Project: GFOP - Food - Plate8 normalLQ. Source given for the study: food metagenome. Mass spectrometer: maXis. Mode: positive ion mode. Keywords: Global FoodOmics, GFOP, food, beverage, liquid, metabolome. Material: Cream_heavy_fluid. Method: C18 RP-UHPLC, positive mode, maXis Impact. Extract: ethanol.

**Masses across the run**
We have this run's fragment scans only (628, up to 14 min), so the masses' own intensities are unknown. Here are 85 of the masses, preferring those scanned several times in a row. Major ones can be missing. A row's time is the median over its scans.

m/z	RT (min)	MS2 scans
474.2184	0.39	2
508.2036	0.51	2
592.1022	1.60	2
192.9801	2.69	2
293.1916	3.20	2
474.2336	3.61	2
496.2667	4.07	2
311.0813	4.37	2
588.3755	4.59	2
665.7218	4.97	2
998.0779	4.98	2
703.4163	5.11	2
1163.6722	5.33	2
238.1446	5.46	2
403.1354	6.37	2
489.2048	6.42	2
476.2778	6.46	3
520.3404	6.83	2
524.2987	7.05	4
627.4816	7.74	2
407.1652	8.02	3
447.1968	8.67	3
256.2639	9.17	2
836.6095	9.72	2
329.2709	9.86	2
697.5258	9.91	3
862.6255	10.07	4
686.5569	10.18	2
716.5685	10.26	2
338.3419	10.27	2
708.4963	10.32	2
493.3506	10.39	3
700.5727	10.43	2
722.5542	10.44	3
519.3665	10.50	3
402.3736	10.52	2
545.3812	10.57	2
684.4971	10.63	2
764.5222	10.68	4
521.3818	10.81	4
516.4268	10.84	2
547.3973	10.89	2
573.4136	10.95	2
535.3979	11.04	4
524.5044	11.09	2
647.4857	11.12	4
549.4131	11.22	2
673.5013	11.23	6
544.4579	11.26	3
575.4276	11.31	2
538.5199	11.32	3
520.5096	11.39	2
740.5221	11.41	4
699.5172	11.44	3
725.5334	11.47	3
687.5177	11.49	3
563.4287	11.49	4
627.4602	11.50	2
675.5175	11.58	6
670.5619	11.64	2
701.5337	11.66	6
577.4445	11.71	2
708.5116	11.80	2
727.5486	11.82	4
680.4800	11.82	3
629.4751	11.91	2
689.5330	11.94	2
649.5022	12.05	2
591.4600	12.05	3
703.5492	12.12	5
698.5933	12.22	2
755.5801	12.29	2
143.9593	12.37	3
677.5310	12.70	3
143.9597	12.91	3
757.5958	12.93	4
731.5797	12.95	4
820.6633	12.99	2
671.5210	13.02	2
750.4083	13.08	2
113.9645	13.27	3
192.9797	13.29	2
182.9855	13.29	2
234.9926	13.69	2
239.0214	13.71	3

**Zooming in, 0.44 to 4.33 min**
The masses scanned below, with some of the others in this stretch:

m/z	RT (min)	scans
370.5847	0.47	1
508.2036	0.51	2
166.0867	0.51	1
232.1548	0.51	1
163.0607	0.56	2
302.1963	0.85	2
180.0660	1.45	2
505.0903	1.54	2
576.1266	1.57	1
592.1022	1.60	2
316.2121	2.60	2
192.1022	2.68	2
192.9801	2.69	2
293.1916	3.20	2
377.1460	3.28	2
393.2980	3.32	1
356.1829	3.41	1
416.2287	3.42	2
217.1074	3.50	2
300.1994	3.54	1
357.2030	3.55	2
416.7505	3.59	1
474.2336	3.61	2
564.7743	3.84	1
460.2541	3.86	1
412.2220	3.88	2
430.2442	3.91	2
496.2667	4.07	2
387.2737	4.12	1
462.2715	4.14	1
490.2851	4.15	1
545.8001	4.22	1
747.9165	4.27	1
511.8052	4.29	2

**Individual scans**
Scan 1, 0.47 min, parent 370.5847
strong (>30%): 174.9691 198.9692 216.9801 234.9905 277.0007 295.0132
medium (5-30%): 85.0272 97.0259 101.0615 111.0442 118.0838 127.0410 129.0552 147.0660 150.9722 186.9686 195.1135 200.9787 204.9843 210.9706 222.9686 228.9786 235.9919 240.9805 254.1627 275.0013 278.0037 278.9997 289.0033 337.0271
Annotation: Small ions: 147.0660 C6H11O4+, 129.0552 C6H9O3+, 111.0442 C6H7O2+. Formula: undetermined. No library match.

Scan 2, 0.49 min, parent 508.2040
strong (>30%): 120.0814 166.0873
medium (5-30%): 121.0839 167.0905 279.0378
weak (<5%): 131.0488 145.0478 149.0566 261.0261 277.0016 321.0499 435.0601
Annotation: Small ions: 166.0873 C9H12NO2+, 120.0814 C8H10N+. Formula: undetermined. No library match.

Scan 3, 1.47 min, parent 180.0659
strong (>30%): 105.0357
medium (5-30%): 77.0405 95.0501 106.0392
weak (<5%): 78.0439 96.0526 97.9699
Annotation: Ion formula probably C9H10NO3+. This spectrum alone may not be enough to confirm it. Much of the strong signal is not assigned to this ion.

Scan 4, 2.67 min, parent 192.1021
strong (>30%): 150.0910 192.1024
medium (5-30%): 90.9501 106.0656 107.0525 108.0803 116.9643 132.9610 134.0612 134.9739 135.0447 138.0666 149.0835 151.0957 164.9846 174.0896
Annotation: Ion formula probably C11H14NO2+. This spectrum alone may not be enough to confirm it.

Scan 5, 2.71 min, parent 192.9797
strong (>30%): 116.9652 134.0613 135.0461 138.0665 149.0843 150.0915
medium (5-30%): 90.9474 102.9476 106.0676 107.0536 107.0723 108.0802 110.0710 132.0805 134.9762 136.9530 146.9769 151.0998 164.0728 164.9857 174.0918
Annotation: Mass differences fit CO to 164.9857. Formula: undetermined. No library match.

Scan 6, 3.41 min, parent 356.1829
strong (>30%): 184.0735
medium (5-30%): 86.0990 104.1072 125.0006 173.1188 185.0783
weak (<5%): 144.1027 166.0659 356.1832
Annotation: Probably LPC 6:0, C14H30NO7P, as [M+H]+.
Peak assignments:
104.1072 C5H14NO+
125.0006 C2H6O4P+
173.1188 C9H17O3+
184.0735 C5H15NO4P+
356.1832 C14H31NO7P+ precursor

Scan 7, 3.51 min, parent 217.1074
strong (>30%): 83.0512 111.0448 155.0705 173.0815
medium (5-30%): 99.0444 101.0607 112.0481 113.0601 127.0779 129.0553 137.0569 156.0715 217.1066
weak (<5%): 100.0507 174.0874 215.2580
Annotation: [M+H]+ of C10H16O5; best candidate, uncertain: Lactone G (AA-DEG), O=C1CCCCC(=O)OCCOCCO1.
Peak assignments:
99.0444 C5H7O2+
101.0607 C5H9O2+
111.0448 C6H7O2+
113.0601 C6H9O2+
129.0553 C6H9O3+
155.0705 C8H11O3+
173.0815 C8H13O4+
217.1066 C10H17O5+ precursor
Ranked candidates for C10H16O5 [M+H]+:
Lactone G (AA-DEG), O=C1CCCCC(=O)OCCOCCO1 (61%)
not listed (39%)

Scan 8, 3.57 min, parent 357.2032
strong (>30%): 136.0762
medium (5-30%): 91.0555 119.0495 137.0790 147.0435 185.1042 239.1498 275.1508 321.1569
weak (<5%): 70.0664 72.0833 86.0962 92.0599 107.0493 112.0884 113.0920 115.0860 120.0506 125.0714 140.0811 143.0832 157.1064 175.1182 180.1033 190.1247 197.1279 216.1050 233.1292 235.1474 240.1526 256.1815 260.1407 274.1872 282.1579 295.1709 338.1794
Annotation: Small ions: 136.0762 C8H10NO+. Tentative formulas, best first: C18H33N2OS2+ 0.10. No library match.

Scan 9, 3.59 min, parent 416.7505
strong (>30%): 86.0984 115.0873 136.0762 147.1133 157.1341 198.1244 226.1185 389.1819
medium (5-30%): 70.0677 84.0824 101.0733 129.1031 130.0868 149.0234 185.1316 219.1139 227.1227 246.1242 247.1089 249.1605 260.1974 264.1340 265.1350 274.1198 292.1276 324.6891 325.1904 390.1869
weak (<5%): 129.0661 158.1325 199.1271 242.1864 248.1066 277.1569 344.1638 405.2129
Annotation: Small ions: 157.1341 C8H17N2O+, 147.1133 C6H15N2O2+, 136.0762 C8H10NO+, 130.0868 C6H12NO2+, 129.1031 C6H13N2O+, 115.0873 C5H11N2O+. Formula: undetermined. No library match.

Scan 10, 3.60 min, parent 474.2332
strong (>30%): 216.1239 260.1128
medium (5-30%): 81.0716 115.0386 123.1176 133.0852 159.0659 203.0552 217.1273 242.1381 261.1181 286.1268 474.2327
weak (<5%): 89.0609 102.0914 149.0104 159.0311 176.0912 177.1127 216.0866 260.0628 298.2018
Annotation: Small ions: 159.0659 C7H11O4+, 123.1176 C9H15+. Formula: undetermined. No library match.

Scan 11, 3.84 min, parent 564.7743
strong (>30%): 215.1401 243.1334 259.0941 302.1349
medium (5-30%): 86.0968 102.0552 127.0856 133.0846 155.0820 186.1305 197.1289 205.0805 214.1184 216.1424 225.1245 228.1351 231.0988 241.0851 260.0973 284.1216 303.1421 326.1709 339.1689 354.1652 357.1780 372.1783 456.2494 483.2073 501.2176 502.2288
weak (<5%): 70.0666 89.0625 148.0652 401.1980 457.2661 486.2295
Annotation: Small ions: 155.0820 C7H11N2O2+, 102.0552 C4H8NO2+, 86.0968 C5H12N+. Formula: undetermined. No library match.

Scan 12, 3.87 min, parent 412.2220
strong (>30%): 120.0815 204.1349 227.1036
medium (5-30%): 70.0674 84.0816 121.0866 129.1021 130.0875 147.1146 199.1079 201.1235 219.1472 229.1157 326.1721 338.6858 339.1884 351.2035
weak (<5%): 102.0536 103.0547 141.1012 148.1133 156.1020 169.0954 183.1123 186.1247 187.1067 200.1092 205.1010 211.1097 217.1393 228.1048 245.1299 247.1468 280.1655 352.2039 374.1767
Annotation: Small ions: 130.0875 C6H12NO2+, 120.0815 C8H10N+, 84.0816 C5H10N+. Formula: undetermined. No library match.

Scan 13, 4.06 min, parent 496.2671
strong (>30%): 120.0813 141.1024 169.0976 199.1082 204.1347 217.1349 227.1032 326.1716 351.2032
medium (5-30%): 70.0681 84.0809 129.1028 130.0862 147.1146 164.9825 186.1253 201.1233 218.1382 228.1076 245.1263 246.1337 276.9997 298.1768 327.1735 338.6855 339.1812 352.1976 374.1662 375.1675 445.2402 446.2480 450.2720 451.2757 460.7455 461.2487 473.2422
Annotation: Small ions: 129.1028 C6H13N2O+, 120.0813 C8H10N+, 84.0809 C5H10N+. Formula: undetermined. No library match.

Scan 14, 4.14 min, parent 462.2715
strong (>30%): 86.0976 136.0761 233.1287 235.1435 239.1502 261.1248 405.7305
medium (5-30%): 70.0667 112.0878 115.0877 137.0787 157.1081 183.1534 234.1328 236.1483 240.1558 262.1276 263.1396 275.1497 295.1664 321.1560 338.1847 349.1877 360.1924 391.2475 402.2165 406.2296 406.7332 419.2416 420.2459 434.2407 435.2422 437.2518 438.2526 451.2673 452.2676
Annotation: Small ions: 136.0761 C8H10NO+, 115.0877 C5H11N2O+, 112.0878 C5H10N3+. Formula: undetermined. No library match.

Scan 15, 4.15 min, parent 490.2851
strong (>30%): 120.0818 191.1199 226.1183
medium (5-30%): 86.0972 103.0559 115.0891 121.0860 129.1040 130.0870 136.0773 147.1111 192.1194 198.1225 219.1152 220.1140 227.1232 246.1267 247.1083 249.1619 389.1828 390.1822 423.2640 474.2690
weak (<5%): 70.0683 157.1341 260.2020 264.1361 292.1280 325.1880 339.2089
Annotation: Small ions: 130.0870 C6H12NO2+, 120.0818 C8H10N+, 86.0972 C5H12N+. Formula: undetermined. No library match.

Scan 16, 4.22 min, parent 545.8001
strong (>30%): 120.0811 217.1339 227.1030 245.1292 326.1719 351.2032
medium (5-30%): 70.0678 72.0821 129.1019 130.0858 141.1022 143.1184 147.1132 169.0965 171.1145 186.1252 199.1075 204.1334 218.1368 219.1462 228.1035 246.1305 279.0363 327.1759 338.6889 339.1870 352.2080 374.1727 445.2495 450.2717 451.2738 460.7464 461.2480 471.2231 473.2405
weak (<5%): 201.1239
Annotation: Small ions: 147.1132 C6H15N2O2+, 143.1184 C7H15N2O+, 120.0811 C8H10N+. Formula: undetermined. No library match.

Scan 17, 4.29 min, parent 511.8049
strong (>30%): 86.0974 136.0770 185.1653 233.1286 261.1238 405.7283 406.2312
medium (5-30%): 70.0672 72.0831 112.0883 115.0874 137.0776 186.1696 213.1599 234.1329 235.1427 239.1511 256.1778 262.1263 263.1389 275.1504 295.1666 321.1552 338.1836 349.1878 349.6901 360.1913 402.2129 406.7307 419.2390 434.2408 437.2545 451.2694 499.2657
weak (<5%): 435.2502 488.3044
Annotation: Small ions: 136.0770 C8H10NO+, 115.0874 C5H11N2O+, 86.0974 C5H12N+. Formula: undetermined. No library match.

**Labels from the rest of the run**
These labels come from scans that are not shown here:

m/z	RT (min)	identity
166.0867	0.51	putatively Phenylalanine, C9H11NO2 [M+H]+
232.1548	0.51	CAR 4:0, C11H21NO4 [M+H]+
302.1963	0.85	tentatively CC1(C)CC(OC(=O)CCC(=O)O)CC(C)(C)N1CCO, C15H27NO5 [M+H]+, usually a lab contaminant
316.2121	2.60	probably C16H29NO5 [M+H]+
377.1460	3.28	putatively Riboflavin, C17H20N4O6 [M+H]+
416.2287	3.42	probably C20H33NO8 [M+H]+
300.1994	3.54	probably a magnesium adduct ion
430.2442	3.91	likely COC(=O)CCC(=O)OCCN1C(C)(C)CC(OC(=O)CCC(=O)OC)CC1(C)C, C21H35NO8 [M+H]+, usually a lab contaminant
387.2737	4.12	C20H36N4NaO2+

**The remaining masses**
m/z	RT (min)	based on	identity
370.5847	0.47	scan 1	unlabelled
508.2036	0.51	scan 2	unlabelled
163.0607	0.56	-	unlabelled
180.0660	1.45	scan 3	tentatively C9H10NO3+ (the spectrum may be mixed)
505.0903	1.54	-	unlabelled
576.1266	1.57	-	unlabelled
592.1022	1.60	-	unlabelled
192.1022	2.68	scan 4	tentatively C11H14NO2+
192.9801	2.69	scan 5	unlabelled
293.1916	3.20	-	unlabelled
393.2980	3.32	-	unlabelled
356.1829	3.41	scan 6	likely LPC 6:0, C14H30NO7P [M+H]+
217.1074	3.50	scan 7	tentatively Lactone G (AA-DEG), C10H16O5 [M+H]+, usually a lab contaminant
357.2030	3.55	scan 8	unlabelled
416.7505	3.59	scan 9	unlabelled
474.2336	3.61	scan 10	unlabelled
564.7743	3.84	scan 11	unlabelled
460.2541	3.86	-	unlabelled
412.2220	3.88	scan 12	unlabelled
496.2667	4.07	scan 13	unlabelled
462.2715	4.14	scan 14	unlabelled
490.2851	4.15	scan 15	unlabelled
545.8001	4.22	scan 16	unlabelled
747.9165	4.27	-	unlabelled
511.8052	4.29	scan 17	unlabelled